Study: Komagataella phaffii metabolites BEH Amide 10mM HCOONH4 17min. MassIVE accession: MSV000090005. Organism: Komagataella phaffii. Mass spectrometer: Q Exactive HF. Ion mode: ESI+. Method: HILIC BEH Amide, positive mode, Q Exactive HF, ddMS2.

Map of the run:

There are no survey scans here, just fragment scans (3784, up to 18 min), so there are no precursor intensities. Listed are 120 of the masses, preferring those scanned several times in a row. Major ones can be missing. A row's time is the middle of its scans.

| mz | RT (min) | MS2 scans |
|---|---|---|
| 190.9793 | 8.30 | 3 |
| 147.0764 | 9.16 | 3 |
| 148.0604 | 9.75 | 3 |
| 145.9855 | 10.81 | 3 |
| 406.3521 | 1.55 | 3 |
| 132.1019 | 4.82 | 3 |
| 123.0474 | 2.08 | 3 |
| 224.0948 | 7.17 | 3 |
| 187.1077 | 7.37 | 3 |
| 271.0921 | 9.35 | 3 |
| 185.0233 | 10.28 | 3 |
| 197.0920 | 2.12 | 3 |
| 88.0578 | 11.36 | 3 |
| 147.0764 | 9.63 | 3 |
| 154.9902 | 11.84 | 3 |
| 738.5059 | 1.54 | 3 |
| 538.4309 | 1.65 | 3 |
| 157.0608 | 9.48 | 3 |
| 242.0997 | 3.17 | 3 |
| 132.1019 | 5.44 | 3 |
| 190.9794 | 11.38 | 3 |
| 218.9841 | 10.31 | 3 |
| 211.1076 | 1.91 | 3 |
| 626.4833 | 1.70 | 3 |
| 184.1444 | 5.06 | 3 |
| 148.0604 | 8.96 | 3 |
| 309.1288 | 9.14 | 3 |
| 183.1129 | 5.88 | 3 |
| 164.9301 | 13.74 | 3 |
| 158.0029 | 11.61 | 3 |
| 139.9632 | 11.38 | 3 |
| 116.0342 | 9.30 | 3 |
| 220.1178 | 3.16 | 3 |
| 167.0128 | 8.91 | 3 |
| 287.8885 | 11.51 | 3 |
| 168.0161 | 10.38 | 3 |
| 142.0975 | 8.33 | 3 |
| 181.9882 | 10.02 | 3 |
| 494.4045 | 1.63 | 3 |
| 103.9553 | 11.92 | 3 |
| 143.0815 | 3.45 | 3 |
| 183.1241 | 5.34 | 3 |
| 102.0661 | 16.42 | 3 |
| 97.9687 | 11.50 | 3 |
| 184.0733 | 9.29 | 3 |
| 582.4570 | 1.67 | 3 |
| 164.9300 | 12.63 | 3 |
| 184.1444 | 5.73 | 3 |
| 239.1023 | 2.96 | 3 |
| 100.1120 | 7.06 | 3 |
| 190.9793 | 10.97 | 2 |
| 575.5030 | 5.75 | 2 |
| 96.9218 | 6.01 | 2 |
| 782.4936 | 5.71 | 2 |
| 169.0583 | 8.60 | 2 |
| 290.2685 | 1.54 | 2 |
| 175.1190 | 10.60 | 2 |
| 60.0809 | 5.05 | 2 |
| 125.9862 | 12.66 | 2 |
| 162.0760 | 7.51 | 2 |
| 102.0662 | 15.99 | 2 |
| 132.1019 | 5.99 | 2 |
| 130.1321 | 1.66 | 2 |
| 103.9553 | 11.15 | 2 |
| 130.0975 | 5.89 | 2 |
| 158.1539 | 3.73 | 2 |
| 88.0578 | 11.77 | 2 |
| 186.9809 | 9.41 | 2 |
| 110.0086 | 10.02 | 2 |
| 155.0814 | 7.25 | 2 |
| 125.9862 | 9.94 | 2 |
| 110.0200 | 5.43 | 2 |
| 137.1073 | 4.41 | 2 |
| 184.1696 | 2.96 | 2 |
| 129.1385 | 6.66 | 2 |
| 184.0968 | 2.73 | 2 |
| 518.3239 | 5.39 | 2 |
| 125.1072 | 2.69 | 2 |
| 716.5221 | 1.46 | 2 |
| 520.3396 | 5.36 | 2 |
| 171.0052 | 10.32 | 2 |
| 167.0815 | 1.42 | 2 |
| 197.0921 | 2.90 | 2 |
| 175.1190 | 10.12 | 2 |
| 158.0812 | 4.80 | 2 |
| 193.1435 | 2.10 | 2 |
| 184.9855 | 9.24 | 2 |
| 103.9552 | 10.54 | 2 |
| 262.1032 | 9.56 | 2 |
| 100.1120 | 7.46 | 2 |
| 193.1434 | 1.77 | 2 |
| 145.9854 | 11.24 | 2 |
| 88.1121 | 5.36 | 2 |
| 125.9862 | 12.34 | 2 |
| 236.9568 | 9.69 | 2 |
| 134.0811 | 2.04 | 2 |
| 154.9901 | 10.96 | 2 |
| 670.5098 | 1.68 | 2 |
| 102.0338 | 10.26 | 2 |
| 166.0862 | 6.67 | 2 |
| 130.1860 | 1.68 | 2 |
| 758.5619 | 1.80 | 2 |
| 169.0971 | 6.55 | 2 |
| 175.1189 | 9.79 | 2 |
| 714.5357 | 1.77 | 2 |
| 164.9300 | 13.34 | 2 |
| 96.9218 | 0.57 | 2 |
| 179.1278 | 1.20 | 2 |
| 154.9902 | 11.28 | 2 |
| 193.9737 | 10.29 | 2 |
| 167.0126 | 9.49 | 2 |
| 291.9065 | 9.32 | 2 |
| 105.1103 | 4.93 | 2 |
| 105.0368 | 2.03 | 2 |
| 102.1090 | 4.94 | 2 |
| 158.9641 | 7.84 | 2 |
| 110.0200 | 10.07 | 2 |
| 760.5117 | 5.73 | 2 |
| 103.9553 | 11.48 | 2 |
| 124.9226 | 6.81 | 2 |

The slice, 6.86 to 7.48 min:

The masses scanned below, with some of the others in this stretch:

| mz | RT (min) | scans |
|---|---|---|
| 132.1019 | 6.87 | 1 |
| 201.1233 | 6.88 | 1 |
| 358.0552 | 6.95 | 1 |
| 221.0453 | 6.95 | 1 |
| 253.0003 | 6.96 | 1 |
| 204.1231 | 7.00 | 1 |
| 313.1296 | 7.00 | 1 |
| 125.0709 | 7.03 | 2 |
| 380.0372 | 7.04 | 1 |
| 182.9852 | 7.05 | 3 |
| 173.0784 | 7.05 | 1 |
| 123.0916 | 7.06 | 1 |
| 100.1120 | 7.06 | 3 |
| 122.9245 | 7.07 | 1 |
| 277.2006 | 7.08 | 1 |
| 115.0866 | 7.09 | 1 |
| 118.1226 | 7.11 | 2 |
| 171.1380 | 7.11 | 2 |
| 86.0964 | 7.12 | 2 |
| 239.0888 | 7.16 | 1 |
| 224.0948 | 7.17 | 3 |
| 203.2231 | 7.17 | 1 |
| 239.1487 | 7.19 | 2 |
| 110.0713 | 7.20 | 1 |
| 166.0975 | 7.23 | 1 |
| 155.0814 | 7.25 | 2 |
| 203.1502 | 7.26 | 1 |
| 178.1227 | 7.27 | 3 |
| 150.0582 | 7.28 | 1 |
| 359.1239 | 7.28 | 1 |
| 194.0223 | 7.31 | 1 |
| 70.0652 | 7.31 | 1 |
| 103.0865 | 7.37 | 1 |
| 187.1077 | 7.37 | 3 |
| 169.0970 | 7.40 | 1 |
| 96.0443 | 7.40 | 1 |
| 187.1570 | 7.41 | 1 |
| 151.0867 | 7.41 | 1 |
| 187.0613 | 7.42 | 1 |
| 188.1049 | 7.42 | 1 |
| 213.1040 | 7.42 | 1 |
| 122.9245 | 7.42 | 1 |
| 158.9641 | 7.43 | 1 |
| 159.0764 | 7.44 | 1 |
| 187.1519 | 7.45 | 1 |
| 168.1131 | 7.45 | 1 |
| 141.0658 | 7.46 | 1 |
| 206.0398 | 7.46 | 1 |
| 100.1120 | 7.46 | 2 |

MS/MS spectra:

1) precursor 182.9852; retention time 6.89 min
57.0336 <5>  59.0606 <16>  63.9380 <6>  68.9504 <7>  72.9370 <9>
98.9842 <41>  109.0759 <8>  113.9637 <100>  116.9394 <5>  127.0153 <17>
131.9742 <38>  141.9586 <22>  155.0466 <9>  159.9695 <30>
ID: Reads as inorganic or metal-containing ion. Confidence 0.80.

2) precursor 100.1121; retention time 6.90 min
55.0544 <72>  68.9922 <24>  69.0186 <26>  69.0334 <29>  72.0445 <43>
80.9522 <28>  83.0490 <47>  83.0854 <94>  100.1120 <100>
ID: Composition C6H14N+; not identified further.

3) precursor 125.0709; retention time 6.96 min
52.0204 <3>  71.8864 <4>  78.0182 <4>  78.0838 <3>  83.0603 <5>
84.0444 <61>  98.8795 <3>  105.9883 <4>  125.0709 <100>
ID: Composition C6H9N2O+; not identified further. Confidence 0.97.
Peak assignments: m/z 83.0603 C4H7N2+ loss of C2H2O | m/z 84.0444 C4H6NO+ loss of C2H3N | m/z 125.0709 C6H9N2O+ (precursor)

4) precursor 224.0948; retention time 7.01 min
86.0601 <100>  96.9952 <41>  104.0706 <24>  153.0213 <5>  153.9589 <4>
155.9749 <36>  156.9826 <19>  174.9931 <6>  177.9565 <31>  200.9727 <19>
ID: Best ion formula, uncertain: C8H18NO4S+. Confidence 0.66.
Peak assignments: m/z 86.0601 C4H8NO+ | m/z 96.9952 CH5O3S+ | m/z 104.0706 C4H10NO2+ | m/z 153.0213 C4H9O4S+ loss of C4H9N

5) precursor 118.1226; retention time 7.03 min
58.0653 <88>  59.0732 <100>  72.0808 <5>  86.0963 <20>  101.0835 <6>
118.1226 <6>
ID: Likely formula C6H15NO ([M+H]+, ion C6H16NO+). Confidence 0.79.
Ranked candidates for C6H16NO [M]+: 2-methylcholine, CC(O)C[N+](C)(C)C, p=12% | 3-hydroxypropyl(trimethyl)azanium, C[N+](C)(C)CCCO, p=4% | none of these, p=84%
Peak assignments: m/z 58.0653 C3H8N+ loss of C3H8O | m/z 72.0808 C4H10N+ loss of C2H6O | m/z 86.0963 C5H12N+ loss of CH4O | m/z 118.1226 C6H16NO+ (precursor)

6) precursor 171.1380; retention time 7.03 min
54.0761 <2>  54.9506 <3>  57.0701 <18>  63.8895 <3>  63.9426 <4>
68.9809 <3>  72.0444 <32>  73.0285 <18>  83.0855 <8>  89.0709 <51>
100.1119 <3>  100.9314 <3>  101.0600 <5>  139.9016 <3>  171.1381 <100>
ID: Likely formula C10H18O2 ([M+H]+, ion C10H19O2+).

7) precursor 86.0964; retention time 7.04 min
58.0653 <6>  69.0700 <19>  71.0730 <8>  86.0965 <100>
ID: Composition C5H12N+; not identified further. Confidence 1.00.
Peak assignments: m/z 58.0653 C3H8N+ loss of C2H4 | m/z 69.0700 C5H9+ loss of NH3 | m/z 86.0965 C5H12N+ (precursor)

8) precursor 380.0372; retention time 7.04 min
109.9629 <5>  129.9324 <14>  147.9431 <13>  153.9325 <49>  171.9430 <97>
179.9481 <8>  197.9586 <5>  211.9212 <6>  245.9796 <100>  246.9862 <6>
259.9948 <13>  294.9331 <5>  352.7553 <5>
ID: Reads as inorganic or metal-containing ion. Confidence 0.80.

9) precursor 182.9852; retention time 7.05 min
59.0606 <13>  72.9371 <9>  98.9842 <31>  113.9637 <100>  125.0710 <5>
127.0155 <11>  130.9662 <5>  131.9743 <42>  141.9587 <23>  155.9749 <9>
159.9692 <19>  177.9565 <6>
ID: Reads as inorganic or metal-containing ion. Confidence 0.80.

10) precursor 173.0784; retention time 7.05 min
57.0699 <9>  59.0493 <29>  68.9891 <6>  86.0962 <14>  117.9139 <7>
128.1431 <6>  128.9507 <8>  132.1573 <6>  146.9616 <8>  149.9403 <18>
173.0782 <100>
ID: Fragments with one fitting formula: 59.0493 C3H7O+, 57.0699 C4H9+.

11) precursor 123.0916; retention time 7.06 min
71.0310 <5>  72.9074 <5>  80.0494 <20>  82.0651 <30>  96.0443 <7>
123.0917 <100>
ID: Composition C7H11N2+; not identified further. Confidence 0.99.
Peak assignments: m/z 80.0494 C5H6N+ loss of C2H5N | m/z 82.0651 C5H8N+ loss of C2H3N | m/z 123.0917 C7H11N2+ (precursor)

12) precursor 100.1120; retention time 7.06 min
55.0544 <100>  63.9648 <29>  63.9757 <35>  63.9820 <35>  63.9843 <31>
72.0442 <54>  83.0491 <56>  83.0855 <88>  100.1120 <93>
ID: Composition C6H14N+; not identified further.

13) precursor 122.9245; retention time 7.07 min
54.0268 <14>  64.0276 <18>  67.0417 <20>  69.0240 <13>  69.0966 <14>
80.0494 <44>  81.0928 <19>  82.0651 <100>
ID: Unassigned.

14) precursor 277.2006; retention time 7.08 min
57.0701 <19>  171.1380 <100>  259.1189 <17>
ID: Likely formula C14H28O5 ([M+H]+, ion C14H29O5+). Confidence 0.98. Class: Fatty Acyls.
Ranked candidates for C14H28O5 [M+H]+: 2-[2-(2-hydroxyethoxy)ethoxy]ethyl octanoate, CCCCCCCC(=O)OCCOCCOCCO, p=13% | 2-[2-(2-hydroxyethoxy)ethoxy]ethyl 2-ethylhexanoate, CCCCC(CC)C(=O)OCCOCCOCCO, p=10% | 2-[2-(2-hydroxyethoxy)ethoxy]ethyl 2-propylpentanoate, CCCC(CCC)C(=O)OCCOCCOCCO, p=6% | none of these, p=71%
Peak assignments: m/z 57.0701 C4H9+ | m/z 171.1380 C10H19O2+

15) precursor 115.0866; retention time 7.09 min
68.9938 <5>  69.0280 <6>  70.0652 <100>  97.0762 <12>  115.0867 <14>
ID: Composition C5H11N2O+; not identified further. Confidence 1.00. Class: Carboxylic acids and derivatives.
Peak assignments: m/z 70.0652 C4H8N+ loss of CH3NO | m/z 97.0762 C5H9N2+ loss of H2O | m/z 115.0867 C5H11N2O+ (precursor)

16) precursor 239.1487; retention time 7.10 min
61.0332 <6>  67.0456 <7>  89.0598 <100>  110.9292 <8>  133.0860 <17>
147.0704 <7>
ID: Tentatively pentaethylene glycol, OCCOCCOCCOCCOCCO (C10H22O6, [M+H]+). Confidence 0.69.
Ranked candidates for C10H22O6 [M+H]+: pentaethylene glycol, OCCOCCOCCOCCOCCO, p=69% | none of these, p=31%
Peak assignments: m/z 89.0598 C4H9O2+ | m/z 133.0860 C6H13O3+

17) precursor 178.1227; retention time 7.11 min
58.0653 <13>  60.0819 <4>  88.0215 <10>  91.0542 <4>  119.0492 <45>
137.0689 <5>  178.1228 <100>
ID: Composition C11H16NO+; not identified further. Confidence 1.00.
Ranked candidates for C11H16NO [M]+: (3-formylphenyl)methyl-trimethylazanium, C[N+](C)(C)Cc1cccc(C=O)c1, p=17% | (2-formylphenyl)methyl-trimethylazanium, C[N+](C)(C)Cc1ccccc1C=O, p=17% | trimethyl(phenacyl)azanium, C[N+](C)(C)CC(=O)c1ccccc1, p=16% | (4-formylphenyl)methyl-trimethylazanium, C[N+](C)(C)Cc1ccc(C=O)cc1, p=4% | none of these, p=46%
Peak assignments: m/z 58.0653 C3H8N+ | m/z 91.0542 C7H7+ loss of C4H9NO | m/z 119.0492 C8H7O+ loss of C3H9N | m/z 178.1228 C11H16NO+ (precursor)

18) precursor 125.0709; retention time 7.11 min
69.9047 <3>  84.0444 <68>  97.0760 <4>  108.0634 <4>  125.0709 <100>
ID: Composition C6H9N2O+; not identified further. Confidence 0.98.
Peak assignments: m/z 84.0444 C4H6NO+ loss of C2H3N | m/z 97.0760 C5H9N2+ loss of CO | m/z 125.0709 C6H9N2O+ (precursor)

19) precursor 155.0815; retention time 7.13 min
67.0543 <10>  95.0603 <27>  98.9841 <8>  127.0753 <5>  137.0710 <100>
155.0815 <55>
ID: Likely formula C7H10N2O2 ([M+H]+, ion C7H11N2O2+). Confidence 0.86.
Peak assignments: m/z 67.0543 C5H7+ loss of C2H4N2O2 | m/z 95.0603 C5H7N2+ loss of C2H4O2 | m/z 137.0710 C7H9N2O+ loss of H2O | m/z 155.0815 C7H11N2O2+ (precursor)

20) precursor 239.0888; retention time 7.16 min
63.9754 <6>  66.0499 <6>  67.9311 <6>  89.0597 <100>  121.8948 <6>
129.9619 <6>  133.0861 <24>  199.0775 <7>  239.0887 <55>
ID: Fragments with one fitting formula: 133.0861 C6H13O3+, 89.0597 C4H9O2+. Possible markers: 133.0861 (polyethylene glycol unit), 89.0597 (polyethylene glycol unit).

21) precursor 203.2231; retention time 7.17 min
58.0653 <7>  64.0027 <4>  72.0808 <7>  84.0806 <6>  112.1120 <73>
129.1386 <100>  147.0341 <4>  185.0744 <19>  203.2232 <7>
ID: C10H26N4, seen as [M+H]+. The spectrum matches Spermine, NCCCNCCCCNCCCN (MSI level 2). Isomers are not excluded.
Peak assignments: m/z 58.0653 C3H8N+ | m/z 72.0808 C4H10N+ | m/z 84.0806 C5H10N+ | m/z 129.1386 C7H17N2+ (piece *CCCCNCCCN) | m/z 203.2232 C10H27N4+ (precursor)

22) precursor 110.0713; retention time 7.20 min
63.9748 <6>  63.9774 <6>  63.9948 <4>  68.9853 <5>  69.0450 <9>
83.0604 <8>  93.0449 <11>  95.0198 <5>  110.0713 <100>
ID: Composition C5H8N3+; not identified further. Confidence 1.00.
Peak assignments: m/z 69.0450 C3H5N2+ loss of C2H3N | m/z 83.0604 C4H7N2+ loss of HCN | m/z 93.0449 C5H5N2+ loss of NH3 | m/z 110.0713 C5H8N3+ (precursor)

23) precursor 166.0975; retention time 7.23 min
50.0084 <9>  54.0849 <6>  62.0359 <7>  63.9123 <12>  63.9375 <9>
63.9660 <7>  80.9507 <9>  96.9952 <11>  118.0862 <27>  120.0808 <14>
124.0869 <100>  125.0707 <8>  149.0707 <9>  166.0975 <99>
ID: Tentative formulas, best first: C8H12N3O+ 0.63. Top candidate: [M+H]+ of C8H11N3O. If C8H12N3O+: assigned product ions: 149.0707 C8H9N2O+, 125.0707 C6H9N2O+, 124.0869 C6H10N3+. Mass differences fit C2H2O to 124.0869.

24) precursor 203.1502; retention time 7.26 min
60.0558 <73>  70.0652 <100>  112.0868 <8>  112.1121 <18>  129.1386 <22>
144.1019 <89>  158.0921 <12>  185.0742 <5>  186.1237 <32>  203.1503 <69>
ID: Likely formula C8H18N4O2 ([M+H]+, ion C8H19N4O2+). Confidence 0.85.
Ranked candidates for C8H18N4O2 [M+H]+: Arginine ethyl ester, CCOC(=O)C(N)CCCNC(=N)N, p=26% | none of these, p=74%
Peak assignments: m/z 70.0652 C4H8N+ | m/z 112.0868 C5H10N3+ loss of C3H9NO2 | m/z 112.1121 C7H14N+ loss of CH5N3O2 | m/z 129.1386 C7H17N2+ loss of CH2N2O2 | m/z 144.1019 C7H14NO2+ loss of CH5N3 | m/z 158.0921 C6H12N3O2+ loss of C2H7N | m/z 186.1237 C8H16N3O2+ loss of NH3 | m/z 203.1503 C8H19N4O2+ (precursor)

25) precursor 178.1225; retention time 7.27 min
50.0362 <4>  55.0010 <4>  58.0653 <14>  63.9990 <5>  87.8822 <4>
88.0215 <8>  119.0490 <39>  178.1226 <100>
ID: Composition C11H16NO+; not identified further. Confidence 1.00.
Ranked candidates for C11H16NO [M]+: trimethyl(phenacyl)azanium, C[N+](C)(C)CC(=O)c1ccccc1, p=25% | (2-formylphenyl)methyl-trimethylazanium, C[N+](C)(C)Cc1ccccc1C=O, p=11% | trimethyl-(4-methylbenzoyl)azanium, Cc1ccc(C(=O)[N+](C)(C)C)cc1, p=5% | none of these, p=59%
Peak assignments: m/z 58.0653 C3H8N+ | m/z 119.0490 C8H7O+ loss of C3H9N | m/z 178.1226 C11H16NO+ (precursor)

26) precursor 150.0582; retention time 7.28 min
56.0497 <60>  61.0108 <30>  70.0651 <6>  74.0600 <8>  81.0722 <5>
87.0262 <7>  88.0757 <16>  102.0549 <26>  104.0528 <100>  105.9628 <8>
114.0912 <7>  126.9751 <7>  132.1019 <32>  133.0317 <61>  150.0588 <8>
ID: Putatively Methionine (C5H11NO2S, [M+H]+): CSCCC(N)C(=O)O. Compound class: Organic acids and derivatives > Carboxylic acids and derivatives.
Peak assignments: m/z 56.0497 C3H6N+ loss of C2H6O2S | m/z 61.0108 C2H5S+ loss of C3H7NO2 | m/z 74.0600 C3H8NO+ loss of C2H4OS | m/z 87.0262 C4H7S+ loss of CH5NO2 | m/z 102.0549 C4H8NO2+ loss of CH4S | m/z 104.0528 C4H10NS+ loss of CH2O2 | m/z 133.0317 C5H9O2S+ loss of NH3 | m/z 150.0588 C5H12NO2S+ (precursor)

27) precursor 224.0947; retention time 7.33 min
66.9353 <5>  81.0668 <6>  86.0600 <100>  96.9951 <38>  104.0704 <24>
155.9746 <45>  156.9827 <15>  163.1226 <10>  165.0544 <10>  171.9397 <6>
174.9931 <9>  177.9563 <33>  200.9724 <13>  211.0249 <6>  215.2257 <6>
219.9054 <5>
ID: Best ion formula, uncertain: C8H18NO4S+. Confidence 0.66.
Peak assignments: m/z 86.0600 C4H8NO+ | m/z 96.9951 CH5O3S+ | m/z 104.0704 C4H10NO2+

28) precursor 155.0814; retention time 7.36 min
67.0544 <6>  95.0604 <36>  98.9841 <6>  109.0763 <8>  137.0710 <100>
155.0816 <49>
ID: Likely formula C7H10N2O2 ([M+H]+, ion C7H11N2O2+). Confidence 0.96.
Peak assignments: m/z 67.0544 C5H7+ loss of C2H4N2O2 | m/z 95.0604 C5H7N2+ loss of C2H4O2 | m/z 109.0763 C6H9N2+ loss of CH2O2 | m/z 137.0710 C7H9N2O+ loss of H2O | m/z 155.0816 C7H11N2O2+ (precursor)

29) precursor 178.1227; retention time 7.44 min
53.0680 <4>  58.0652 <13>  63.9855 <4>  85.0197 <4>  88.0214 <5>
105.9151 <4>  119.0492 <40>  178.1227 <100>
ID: Composition C11H16NO+; not identified further. Confidence 1.00.
Ranked candidates for C11H16NO [M]+: trimethyl(phenacyl)azanium, C[N+](C)(C)CC(=O)c1ccccc1, p=25% | (2-formylphenyl)methyl-trimethylazanium, C[N+](C)(C)Cc1ccccc1C=O, p=11% | trimethyl-(4-methylbenzoyl)azanium, Cc1ccc(C(=O)[N+](C)(C)C)cc1, p=5% | none of these, p=59%
Peak assignments: m/z 58.0652 C3H8N+ | m/z 119.0492 C8H7O+ loss of C3H9N | m/z 178.1227 C11H16NO+ (precursor)

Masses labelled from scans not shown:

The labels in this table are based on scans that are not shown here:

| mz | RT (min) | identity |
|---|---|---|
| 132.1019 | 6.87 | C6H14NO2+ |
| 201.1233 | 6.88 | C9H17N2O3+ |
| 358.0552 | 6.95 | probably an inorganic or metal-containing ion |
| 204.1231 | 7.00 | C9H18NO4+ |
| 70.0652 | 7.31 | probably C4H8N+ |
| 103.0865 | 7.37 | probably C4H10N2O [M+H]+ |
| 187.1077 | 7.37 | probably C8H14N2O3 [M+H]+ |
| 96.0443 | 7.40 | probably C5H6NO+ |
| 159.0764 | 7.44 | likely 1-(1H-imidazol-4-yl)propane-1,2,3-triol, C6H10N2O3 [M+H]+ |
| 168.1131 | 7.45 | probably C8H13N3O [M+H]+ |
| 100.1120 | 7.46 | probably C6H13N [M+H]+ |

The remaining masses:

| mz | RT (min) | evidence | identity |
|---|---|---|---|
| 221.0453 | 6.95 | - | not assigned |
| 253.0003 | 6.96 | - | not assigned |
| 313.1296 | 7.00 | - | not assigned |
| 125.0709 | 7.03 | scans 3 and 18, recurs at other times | C6H9N2O+ (perhaps background, or a peak's tail) |
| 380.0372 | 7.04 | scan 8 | probably an inorganic or metal-containing ion |
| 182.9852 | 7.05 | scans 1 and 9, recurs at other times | probably an inorganic or metal-containing ion (perhaps background, or a peak's tail) |
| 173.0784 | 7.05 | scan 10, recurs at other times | not assigned (perhaps background, or a peak's tail) |
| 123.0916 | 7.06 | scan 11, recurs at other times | C7H11N2+ (perhaps background, or a peak's tail) |
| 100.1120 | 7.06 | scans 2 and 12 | probably C6H14N+ |
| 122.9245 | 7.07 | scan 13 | not assigned |
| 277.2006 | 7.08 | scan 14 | probably C14H28O5 [M+H]+ |
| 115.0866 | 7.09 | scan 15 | C5H11N2O+ |
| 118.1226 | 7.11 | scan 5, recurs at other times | probably C6H15NO [M+H]+ (perhaps background, or a peak's tail) |
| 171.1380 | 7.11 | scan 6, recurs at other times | probably C10H18O2 [M+H]+ (perhaps background, or a peak's tail) |
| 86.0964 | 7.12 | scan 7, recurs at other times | C5H12N+ (perhaps background, or a peak's tail) |
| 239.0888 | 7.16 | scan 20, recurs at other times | not assigned (perhaps background, or a peak's tail) |
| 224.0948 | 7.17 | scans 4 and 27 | tentatively C8H18NO4S+ |
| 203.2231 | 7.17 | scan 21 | putatively Spermine, C10H26N4 [M+H]+ |
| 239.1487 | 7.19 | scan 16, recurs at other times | tentatively pentaethylene glycol, C10H22O6 [M+H]+, usually a lab contaminant (perhaps background, or a peak's tail) |
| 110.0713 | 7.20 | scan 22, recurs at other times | C5H8N3+ (perhaps background, or a peak's tail) |
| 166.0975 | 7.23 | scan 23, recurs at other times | not assigned (perhaps background, or a peak's tail) |
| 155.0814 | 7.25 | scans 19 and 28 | probably C7H10N2O2 [M+H]+ |
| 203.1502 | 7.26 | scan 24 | probably C8H18N4O2 [M+H]+ |
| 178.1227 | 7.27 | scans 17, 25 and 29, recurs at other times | C11H16NO+ (perhaps background, or a peak's tail) |
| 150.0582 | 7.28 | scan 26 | putatively Methionine, C5H11NO2S [M+H]+ |
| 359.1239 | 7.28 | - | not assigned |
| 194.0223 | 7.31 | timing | probably [M+2Na-H]+ of the molecule that gives 150.0582 (putatively Methionine) |
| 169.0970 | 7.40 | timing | probably [M+H-H2O]+ of the molecule that gives 187.1077 (C8H14N2O3) |
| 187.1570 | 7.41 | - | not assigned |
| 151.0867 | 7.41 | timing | probably [M+H-2H2O]+ of the molecule that gives 187.1077 (C8H14N2O3) |
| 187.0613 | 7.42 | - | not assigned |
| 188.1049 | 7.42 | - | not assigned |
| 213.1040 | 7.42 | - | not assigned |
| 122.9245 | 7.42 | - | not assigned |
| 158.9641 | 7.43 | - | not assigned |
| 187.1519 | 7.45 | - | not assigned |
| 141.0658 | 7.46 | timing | probably [M+H-H2O]+ of the molecule that gives 159.0764 (likely 1-(1H-imidazol-4-yl)propane-1,2,3-triol) |
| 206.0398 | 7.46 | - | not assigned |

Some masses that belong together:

- At 7.28 min, 2 masses probably come from one molecule, putatively Methionine (C5H11NO2S): 150.0582 [M+H]+ and 194.0223 [M+2Na-H]+.
- At 7.37 min, 3 masses probably come from one molecule, C8H14N2O3: 187.1077 [M+H]+, 169.0970 [M+H-H2O]+ and 151.0867 [M+H-2H2O]+.
- At 7.44 min, 2 masses probably come from one molecule, likely 1-(1H-imidazol-4-yl)propane-1,2,3-triol (C6H10N2O3): 159.0764 [M+H]+ and 141.0658 [M+H-H2O]+.